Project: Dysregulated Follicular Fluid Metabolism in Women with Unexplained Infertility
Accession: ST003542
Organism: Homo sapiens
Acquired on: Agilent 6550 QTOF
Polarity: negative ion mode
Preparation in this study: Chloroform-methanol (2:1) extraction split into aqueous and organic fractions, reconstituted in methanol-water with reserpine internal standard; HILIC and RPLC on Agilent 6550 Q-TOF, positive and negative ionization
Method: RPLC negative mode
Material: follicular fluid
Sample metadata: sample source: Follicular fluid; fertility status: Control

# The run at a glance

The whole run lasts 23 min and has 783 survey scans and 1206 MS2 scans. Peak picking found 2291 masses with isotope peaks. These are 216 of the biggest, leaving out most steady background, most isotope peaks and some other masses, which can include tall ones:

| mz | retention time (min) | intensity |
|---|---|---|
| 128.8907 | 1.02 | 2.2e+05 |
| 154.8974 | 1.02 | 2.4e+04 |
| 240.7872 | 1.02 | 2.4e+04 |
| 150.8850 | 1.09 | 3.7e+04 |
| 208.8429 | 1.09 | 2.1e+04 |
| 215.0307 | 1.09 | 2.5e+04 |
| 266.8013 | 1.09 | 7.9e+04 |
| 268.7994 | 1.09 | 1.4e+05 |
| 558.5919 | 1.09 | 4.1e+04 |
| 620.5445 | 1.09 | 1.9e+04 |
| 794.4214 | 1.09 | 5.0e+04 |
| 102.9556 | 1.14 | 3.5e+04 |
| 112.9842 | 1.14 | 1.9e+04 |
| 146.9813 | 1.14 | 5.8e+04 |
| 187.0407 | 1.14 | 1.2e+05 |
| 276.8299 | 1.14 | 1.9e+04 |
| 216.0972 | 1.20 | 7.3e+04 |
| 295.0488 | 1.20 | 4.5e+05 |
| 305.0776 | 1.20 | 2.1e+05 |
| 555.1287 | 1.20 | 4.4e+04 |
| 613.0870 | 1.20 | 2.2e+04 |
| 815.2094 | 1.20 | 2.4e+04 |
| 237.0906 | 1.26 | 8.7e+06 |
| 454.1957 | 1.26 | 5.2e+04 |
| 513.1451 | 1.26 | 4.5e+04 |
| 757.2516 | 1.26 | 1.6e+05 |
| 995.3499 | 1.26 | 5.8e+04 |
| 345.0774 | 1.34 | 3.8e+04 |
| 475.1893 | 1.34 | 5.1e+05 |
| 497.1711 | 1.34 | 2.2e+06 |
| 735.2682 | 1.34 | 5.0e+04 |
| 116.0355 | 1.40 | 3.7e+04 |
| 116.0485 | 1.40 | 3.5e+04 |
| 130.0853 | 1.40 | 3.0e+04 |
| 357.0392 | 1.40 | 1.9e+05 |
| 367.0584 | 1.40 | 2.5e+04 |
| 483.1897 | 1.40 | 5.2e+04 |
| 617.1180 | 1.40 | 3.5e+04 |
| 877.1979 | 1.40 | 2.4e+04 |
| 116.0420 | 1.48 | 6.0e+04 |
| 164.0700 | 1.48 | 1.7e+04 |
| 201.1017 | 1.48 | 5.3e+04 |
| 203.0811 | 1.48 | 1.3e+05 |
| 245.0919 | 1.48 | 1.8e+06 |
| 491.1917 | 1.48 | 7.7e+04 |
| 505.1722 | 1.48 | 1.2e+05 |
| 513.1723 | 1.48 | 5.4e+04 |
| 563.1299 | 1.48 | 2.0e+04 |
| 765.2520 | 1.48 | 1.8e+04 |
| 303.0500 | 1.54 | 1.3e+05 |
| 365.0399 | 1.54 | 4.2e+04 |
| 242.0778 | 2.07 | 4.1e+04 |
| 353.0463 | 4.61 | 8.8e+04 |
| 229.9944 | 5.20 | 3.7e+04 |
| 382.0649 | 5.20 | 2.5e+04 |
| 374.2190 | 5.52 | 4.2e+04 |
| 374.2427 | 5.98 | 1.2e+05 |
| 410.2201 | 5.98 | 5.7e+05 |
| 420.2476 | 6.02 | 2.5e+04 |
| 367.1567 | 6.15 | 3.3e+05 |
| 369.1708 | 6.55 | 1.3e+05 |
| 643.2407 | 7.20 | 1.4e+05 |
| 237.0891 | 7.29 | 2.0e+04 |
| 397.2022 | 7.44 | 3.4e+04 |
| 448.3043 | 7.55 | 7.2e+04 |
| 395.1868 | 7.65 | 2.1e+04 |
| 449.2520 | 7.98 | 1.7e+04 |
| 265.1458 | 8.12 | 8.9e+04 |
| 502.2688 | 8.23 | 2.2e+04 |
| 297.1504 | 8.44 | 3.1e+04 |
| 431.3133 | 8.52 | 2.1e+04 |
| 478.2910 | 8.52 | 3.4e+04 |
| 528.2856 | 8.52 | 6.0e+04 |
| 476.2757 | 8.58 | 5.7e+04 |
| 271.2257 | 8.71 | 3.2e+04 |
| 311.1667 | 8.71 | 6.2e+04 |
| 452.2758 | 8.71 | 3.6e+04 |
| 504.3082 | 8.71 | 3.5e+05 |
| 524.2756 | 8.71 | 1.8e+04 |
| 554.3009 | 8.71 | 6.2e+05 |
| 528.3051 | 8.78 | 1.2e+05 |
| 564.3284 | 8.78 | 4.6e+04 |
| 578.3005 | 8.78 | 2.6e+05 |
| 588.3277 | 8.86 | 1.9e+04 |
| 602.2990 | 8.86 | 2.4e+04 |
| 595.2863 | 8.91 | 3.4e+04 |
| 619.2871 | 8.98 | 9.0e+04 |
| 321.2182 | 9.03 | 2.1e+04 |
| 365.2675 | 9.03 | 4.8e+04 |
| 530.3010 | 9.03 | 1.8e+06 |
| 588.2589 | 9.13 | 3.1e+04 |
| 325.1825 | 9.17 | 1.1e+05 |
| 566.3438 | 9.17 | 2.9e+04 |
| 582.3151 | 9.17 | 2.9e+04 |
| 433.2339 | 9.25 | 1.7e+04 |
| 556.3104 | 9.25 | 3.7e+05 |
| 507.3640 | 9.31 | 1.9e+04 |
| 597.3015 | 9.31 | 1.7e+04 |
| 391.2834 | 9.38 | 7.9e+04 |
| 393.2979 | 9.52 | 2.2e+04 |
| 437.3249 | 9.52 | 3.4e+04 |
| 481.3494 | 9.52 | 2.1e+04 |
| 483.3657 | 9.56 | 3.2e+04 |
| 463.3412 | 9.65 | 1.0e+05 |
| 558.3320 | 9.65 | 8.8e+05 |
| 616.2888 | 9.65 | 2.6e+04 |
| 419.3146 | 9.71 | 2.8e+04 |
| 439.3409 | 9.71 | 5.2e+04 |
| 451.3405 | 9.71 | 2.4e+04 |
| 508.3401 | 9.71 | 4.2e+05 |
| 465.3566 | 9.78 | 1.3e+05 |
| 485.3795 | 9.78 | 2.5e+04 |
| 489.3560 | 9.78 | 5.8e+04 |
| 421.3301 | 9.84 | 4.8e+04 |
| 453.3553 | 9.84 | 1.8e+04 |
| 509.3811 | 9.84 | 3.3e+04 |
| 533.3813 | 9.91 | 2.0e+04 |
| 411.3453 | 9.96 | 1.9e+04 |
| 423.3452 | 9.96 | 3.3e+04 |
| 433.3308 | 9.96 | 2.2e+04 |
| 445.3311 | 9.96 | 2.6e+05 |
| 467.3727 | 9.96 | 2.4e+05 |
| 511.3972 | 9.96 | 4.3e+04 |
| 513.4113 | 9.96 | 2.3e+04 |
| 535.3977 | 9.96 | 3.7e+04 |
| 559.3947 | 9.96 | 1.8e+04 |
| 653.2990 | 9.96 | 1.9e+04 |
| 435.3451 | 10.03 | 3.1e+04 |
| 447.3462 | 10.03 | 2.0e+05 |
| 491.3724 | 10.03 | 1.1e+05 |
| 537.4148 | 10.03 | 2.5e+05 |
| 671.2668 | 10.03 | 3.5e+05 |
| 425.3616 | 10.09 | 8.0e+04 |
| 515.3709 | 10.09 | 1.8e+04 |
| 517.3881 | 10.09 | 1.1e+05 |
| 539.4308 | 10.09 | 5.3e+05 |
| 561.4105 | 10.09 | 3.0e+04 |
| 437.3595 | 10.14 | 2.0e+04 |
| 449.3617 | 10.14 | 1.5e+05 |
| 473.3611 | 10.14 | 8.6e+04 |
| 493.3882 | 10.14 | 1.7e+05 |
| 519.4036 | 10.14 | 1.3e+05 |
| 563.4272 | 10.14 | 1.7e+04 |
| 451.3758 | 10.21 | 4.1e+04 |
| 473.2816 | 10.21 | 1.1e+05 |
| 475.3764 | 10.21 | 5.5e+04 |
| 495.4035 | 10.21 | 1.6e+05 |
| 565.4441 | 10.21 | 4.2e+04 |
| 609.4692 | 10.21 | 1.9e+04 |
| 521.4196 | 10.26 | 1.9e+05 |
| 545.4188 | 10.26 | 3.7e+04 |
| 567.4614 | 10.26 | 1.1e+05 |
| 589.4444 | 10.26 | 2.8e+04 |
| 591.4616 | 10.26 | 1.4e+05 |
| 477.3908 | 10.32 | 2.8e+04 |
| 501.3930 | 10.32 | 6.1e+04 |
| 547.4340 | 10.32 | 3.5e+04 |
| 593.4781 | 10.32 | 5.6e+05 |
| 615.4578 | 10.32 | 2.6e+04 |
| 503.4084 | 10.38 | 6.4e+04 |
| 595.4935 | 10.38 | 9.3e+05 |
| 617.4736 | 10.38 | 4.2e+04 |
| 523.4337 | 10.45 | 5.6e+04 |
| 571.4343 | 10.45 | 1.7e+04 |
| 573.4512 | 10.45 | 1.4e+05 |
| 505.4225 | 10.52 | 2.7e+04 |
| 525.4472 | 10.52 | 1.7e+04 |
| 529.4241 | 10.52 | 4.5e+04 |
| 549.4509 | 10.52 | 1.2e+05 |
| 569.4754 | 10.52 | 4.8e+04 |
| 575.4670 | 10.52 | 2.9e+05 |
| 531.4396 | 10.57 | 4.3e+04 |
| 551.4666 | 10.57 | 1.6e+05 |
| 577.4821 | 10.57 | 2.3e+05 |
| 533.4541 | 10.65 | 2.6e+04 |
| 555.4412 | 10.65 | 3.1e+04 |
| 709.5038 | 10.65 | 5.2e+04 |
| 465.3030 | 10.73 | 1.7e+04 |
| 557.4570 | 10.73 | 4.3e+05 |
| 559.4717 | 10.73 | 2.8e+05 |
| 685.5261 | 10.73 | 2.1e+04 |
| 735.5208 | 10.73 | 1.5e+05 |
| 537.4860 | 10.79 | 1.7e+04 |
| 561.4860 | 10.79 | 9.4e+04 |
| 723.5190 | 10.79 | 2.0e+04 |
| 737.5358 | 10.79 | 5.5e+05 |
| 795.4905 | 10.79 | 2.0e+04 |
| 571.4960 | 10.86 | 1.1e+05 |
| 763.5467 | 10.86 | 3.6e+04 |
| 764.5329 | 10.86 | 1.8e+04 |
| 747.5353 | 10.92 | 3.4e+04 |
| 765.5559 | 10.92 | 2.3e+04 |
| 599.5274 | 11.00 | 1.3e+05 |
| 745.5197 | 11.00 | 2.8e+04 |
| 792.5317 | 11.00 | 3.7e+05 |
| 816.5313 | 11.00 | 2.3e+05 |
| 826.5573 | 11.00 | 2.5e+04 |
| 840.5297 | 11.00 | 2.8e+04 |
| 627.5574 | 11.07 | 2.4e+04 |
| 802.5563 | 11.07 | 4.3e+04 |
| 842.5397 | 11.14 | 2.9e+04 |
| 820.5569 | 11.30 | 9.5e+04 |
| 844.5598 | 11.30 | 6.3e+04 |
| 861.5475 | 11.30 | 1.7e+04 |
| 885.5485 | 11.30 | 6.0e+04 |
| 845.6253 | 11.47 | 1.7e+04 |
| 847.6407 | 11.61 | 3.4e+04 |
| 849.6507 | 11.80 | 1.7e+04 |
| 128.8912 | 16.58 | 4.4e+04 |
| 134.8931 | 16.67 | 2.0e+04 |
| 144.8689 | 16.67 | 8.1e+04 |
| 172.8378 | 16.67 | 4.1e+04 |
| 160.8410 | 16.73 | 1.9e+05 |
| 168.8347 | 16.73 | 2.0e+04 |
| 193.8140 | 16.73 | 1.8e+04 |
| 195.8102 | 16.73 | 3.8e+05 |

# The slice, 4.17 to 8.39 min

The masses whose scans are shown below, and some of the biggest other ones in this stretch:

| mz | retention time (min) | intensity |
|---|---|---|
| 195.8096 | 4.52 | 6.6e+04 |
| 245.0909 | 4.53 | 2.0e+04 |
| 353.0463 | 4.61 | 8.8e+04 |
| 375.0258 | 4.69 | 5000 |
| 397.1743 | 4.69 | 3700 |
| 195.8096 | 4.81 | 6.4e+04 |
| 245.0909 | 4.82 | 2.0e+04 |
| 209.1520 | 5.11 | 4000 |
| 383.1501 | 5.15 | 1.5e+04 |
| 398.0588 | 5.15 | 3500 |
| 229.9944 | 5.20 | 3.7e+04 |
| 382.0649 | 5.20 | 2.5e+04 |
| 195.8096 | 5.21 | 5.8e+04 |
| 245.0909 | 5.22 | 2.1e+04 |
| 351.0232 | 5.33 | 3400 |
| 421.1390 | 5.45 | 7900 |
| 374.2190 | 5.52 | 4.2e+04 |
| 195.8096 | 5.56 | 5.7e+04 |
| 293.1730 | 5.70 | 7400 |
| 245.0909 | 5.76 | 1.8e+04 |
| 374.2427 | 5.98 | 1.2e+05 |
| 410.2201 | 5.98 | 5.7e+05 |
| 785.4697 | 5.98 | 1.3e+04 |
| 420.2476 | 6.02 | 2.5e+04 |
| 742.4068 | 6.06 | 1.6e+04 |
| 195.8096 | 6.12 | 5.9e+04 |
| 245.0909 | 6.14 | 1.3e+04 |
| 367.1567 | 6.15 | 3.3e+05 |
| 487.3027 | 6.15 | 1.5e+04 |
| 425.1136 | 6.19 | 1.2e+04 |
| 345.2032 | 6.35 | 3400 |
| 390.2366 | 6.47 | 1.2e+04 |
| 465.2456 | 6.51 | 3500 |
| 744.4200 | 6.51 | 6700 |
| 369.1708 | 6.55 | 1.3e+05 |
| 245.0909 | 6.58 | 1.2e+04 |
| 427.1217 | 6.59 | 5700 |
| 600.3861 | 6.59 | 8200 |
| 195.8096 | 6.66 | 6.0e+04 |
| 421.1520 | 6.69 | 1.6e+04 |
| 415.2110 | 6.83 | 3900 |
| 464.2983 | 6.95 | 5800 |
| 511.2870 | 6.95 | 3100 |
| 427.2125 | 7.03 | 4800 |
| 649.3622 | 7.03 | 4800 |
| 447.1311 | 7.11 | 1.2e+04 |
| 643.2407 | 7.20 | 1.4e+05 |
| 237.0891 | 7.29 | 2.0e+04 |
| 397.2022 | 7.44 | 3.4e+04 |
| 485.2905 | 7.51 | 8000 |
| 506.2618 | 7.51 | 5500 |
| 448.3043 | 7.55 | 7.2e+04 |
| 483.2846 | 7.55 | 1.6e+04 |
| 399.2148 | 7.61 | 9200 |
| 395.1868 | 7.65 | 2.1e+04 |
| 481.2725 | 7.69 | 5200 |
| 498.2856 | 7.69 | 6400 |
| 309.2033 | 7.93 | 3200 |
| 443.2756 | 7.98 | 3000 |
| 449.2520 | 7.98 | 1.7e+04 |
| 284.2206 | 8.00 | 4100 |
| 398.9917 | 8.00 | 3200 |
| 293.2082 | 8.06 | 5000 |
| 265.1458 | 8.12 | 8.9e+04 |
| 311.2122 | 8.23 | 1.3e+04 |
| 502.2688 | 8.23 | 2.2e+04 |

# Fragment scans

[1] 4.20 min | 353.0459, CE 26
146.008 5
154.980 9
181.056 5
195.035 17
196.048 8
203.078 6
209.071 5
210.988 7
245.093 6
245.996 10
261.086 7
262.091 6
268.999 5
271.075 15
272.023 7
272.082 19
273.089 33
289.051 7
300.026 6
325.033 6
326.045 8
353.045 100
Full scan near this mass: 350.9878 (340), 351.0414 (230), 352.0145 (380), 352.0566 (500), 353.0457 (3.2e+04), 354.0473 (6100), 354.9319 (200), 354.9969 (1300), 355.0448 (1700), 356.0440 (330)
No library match. Ranked ion formulas (unconfirmed): C11H17N2O7S2- 0.17. Precursor loses SO3 to 273.089.

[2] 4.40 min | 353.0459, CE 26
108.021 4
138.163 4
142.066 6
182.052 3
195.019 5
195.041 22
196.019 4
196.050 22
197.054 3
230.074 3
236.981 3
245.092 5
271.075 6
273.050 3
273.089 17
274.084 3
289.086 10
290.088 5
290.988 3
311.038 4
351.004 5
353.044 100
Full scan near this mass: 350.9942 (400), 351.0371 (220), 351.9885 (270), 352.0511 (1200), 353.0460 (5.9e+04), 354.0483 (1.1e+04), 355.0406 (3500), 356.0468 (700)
Tentative composition C19H13O5S-.

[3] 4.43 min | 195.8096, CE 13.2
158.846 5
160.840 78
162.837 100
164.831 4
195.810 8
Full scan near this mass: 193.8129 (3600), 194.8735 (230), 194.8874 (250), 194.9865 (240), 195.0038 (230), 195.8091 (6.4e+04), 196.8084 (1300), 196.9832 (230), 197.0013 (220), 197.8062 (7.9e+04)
Reads as inorganic or metal-containing ion. (p = 0.80)

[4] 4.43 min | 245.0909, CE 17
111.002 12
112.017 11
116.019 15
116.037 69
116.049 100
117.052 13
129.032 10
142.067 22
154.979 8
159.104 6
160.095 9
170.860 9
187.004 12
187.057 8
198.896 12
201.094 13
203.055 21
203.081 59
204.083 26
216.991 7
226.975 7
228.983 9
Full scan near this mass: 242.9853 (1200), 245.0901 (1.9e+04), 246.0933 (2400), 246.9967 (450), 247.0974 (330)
The ion is C13H13N2O3-. (p = 0.98).
Peak assignments:
116.037 C7H4N2-•
116.049 C8H6N-
203.081 C11H11N2O2-

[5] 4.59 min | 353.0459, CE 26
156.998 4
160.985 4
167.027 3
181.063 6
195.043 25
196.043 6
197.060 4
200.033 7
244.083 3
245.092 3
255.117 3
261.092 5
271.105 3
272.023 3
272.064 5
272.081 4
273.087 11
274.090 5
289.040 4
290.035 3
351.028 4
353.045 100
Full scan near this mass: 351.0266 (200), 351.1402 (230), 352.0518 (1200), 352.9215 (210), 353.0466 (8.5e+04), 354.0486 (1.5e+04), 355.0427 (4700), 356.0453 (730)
Tentative composition C19H13O5S-. This scan alone may not settle the call.

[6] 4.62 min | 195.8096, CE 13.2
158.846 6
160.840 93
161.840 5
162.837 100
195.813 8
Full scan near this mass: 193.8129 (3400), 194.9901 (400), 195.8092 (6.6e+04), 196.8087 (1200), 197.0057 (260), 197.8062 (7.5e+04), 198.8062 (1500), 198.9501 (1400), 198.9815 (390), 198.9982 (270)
Reads as inorganic or metal-containing ion. (p = 0.80)

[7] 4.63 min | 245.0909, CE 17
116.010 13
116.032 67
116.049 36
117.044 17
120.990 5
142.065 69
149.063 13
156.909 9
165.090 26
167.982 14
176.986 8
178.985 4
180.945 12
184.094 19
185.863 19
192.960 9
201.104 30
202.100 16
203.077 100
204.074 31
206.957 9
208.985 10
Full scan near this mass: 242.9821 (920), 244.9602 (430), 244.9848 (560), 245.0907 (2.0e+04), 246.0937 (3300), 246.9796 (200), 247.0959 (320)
The ion is C13H13N2O3-. Much of the strong signal is not assigned to this ion.

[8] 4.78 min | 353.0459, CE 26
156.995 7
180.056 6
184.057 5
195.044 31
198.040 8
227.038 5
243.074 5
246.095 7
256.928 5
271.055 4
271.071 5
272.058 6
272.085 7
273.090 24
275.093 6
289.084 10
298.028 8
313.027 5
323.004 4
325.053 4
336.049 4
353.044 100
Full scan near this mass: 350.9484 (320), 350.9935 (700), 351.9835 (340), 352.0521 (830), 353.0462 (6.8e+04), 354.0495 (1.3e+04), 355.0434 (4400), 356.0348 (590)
Likely formula C19H14O5S ([M-H]-, ion C19H13O5S-). (p = 0.74).
Peak assignments:
156.995 C6H5O3S-
180.056 C13H8O-•
195.044 C13H7O2-
273.090 C19H13O2-
289.084 C19H13O3-
298.028 C16H10O4S-•
325.053 C18H13O4S-
353.044 C19H13O5S- (precursor)
Possible structures for C19H14O5S [M-H]- (probability):
O=C1C=CC(=C(c2ccc(O)cc2)c2ccccc2S(=O)(=O)O)C=C1 (0.21)
none of these (0.79)

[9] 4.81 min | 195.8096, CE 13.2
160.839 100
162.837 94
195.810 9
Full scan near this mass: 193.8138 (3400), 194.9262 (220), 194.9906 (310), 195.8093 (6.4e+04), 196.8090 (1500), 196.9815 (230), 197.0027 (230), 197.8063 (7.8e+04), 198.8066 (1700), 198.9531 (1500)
Reads as inorganic or metal-containing ion. (p = 0.80)

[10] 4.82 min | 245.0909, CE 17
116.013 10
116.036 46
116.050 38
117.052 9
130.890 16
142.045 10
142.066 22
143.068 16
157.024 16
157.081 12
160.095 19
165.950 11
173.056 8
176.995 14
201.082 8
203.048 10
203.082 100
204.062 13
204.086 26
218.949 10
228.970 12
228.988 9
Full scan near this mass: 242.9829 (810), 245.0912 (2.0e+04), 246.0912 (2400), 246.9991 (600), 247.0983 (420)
The ion is C13H13N2O3-.

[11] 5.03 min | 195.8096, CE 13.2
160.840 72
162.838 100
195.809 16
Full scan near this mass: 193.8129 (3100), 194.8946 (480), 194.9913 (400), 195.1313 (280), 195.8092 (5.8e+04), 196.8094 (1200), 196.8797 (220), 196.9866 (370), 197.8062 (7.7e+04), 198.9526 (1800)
Reads as inorganic or metal-containing ion. (p = 0.80)

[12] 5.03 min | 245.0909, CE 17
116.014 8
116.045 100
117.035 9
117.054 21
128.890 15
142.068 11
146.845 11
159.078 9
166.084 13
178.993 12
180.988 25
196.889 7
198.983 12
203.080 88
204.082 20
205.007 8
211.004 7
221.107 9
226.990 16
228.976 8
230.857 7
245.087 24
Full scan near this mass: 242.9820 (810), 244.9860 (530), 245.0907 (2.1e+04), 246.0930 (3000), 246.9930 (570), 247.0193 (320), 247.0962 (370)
The ion is C13H13N2O3-. Much of the strong signal is not assigned to this ion.

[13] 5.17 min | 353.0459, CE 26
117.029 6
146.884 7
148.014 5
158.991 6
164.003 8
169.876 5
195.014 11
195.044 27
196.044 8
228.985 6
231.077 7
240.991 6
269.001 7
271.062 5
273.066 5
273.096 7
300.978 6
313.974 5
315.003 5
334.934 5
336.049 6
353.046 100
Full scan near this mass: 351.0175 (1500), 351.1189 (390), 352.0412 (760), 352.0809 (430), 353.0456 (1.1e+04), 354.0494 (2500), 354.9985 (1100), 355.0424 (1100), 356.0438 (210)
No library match. No formula scored well.

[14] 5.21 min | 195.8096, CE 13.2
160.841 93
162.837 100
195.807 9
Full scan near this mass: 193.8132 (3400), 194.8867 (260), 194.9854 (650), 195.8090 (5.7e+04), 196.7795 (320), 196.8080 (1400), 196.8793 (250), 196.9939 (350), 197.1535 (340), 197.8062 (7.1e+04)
Reads as inorganic or metal-containing ion. (p = 0.80)

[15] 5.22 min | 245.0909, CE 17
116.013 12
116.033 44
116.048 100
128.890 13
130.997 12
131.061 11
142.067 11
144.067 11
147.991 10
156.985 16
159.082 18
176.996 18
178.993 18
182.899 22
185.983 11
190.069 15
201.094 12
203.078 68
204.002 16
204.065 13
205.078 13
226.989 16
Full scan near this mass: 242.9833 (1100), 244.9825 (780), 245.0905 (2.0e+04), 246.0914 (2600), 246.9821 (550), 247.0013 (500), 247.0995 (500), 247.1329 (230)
Tentative composition C13H13N2O3-. Much of the strong signal is not assigned to this ion.

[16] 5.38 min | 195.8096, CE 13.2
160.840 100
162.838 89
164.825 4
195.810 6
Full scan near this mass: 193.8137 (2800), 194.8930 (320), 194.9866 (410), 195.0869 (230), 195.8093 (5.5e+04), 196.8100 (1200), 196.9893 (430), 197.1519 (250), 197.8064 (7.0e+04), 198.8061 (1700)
Reads as inorganic or metal-containing ion. (p = 0.80)

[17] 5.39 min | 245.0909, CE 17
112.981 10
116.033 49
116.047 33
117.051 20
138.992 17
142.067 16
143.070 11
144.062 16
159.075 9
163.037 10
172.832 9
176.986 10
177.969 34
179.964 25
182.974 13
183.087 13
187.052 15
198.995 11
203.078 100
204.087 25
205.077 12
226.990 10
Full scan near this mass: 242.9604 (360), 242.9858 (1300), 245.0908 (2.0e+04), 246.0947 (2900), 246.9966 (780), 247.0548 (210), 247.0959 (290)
Tentative composition C13H13N2O3-. This scan alone may not settle the call. Much of the strong signal is not assigned to this ion.

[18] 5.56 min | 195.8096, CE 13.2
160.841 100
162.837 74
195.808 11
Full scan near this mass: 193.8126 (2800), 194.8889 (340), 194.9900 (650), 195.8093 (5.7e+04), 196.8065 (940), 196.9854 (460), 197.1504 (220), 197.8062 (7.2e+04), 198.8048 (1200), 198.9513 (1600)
Reads as inorganic or metal-containing ion. (p = 0.80)

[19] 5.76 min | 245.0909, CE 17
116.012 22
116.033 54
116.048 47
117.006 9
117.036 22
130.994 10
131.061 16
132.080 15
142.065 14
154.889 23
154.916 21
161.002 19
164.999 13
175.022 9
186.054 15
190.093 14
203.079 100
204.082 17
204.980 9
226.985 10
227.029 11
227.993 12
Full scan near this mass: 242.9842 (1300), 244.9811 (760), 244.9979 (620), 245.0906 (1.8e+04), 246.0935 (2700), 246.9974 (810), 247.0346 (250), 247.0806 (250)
The ion is C13H13N2O3-. Much of the strong signal is not assigned to this ion.

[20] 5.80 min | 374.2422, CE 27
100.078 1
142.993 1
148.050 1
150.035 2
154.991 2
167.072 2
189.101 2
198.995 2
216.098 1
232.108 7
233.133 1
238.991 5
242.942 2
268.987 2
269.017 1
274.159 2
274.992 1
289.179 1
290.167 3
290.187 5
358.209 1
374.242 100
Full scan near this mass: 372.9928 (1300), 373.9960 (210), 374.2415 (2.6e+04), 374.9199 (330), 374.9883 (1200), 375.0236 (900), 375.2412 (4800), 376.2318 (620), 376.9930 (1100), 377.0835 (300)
Tentative composition C21H32N3O3-. This ion alone may not settle the call.

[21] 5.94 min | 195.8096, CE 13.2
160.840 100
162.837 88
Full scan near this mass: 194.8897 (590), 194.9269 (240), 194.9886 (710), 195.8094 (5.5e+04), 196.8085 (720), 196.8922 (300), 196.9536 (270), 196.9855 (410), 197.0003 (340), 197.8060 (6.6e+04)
Reads as inorganic or metal-containing ion. (p = 0.80)

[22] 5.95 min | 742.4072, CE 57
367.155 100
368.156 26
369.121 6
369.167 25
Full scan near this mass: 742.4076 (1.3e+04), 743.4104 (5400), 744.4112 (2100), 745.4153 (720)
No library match. Ranked ion formulas (unconfirmed): C36H60N3O13- 0.11.

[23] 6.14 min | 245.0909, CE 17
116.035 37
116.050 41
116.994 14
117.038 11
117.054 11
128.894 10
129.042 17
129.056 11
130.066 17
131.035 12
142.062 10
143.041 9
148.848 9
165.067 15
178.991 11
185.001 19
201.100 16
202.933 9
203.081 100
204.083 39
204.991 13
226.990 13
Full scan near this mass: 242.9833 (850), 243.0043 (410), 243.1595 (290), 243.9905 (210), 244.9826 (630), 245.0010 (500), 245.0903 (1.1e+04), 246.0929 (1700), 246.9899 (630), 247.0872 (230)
The ion is C13H13N2O3-. (p = 0.93). Likely class: Carboxylic acids and derivatives.
Peak assignments:
116.035 C4H6NO3-
116.050 C8H6N-
130.066 C9H8N-
203.081 C11H11N2O2-

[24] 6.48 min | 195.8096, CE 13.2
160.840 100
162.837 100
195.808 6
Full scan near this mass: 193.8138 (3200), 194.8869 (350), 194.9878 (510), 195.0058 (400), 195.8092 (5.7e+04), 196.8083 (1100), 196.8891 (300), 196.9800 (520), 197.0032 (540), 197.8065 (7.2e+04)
Reads as inorganic or metal-containing ion. (p = 0.80)

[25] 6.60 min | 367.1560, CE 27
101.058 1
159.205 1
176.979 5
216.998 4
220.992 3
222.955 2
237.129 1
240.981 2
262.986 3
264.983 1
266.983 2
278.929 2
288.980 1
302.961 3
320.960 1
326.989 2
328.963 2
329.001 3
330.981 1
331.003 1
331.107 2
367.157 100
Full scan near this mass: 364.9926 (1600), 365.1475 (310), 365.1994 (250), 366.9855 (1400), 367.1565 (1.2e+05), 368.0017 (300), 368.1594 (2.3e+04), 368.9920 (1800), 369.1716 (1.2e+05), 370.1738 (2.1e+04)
Tentative composition C19H27O5S-.

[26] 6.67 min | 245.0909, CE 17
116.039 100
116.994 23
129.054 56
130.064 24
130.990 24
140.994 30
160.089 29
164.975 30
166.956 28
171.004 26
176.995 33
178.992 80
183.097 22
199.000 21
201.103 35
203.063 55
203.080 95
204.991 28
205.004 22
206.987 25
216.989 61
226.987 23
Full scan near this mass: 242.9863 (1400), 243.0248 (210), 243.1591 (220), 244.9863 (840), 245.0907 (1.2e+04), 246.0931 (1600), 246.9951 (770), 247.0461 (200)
Tentative composition C13H13N2O3-. Much of the strong signal is not assigned to this ion.

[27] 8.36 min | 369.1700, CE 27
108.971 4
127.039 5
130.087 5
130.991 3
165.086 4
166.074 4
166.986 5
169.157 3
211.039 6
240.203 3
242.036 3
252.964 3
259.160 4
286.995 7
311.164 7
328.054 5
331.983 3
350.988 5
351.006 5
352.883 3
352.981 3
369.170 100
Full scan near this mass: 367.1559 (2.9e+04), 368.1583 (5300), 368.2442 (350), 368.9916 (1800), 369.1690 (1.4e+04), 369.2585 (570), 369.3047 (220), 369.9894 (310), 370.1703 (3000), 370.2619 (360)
Tentative composition C19H29O5S-. This ion alone may not settle the call.

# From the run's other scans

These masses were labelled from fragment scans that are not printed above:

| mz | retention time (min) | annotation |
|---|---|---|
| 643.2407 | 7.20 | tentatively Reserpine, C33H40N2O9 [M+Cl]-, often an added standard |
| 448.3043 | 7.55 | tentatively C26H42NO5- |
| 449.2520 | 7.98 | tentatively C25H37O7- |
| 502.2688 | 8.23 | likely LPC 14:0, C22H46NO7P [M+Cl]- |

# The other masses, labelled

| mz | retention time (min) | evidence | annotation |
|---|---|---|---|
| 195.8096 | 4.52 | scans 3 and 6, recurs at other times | probably an inorganic or metal-containing ion (perhaps background, or a peak's tail) |
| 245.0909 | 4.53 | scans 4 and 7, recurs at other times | C13H13N2O3- (perhaps background, or a peak's tail) |
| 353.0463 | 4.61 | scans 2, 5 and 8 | probably C19H14O5S [M-H]- |
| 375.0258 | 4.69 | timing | probably [M+Na-2H]- of the molecule that gives 353.0463 (C19H14O5S) |
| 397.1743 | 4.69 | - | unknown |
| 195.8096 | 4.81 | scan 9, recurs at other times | probably an inorganic or metal-containing ion (perhaps background, or a peak's tail) |
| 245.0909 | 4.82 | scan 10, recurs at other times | probably C13H13N2O3- (perhaps background, or a peak's tail) |
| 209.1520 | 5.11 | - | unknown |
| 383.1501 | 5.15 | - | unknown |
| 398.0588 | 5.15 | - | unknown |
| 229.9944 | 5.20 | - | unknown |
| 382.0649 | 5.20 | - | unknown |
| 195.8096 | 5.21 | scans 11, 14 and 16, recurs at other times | probably an inorganic or metal-containing ion (perhaps background, or a peak's tail) |
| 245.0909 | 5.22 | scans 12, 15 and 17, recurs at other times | probably C13H13N2O3- (the spectrum may be mixed) (perhaps background, or a peak's tail) |
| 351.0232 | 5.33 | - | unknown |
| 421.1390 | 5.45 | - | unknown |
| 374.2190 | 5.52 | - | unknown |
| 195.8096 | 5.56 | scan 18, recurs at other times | probably an inorganic or metal-containing ion (perhaps background, or a peak's tail) |
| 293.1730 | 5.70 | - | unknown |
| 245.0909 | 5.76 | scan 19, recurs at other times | probably C13H13N2O3- (the spectrum may be mixed) (perhaps background, or a peak's tail) |
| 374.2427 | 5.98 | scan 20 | tentatively C21H32N3O3-, which with 420.2476 and 410.2201 fits [M-H]- of C21H33N3O3 |
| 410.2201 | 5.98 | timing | probably [M+Cl]- of the molecule that gives 374.2427 (tentatively C21H33N3O3) |
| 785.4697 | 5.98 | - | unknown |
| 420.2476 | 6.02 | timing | probably [M+HCOO]- of the molecule that gives 374.2427 (tentatively C21H33N3O3) |
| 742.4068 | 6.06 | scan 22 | unknown |
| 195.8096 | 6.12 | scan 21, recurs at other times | probably an inorganic or metal-containing ion (perhaps background, or a peak's tail) |
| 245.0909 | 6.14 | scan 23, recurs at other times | C13H13N2O3- (perhaps background, or a peak's tail) |
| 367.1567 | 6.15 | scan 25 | tentatively C19H27O5S- |
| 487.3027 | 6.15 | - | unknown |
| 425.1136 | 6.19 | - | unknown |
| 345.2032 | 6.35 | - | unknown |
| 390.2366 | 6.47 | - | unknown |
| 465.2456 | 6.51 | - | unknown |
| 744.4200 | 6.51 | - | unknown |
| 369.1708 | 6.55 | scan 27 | tentatively C19H29O5S- |
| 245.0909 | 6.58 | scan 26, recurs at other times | tentatively C13H13N2O3- (the spectrum may be mixed) (perhaps background, or a peak's tail) |
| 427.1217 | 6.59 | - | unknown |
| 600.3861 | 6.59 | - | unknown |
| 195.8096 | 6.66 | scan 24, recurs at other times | probably an inorganic or metal-containing ion (perhaps background, or a peak's tail) |
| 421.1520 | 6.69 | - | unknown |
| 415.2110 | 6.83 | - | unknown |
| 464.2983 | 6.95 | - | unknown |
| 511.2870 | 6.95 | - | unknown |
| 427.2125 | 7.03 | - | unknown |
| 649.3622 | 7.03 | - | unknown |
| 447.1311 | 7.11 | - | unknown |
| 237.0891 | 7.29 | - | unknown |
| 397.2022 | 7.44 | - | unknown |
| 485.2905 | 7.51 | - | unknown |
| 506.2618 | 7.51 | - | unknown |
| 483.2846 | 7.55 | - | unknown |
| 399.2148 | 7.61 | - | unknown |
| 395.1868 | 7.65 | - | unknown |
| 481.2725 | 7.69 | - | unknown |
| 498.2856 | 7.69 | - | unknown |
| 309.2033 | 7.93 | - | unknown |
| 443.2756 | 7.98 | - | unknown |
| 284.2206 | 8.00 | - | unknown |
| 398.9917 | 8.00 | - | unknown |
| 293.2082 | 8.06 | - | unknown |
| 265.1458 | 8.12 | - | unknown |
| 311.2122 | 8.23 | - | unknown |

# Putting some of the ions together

- At 4.61 min, 2 masses probably come from one molecule, C19H14O5S: 353.0463 [M-H]- and 375.0258 [M+Na-2H]-.
- At 5.98 min, 3 masses probably come from one molecule, C21H33N3O3: 374.2427 [M-H]-, 420.2476 [M+HCOO]- and 410.2201 [M+Cl]-.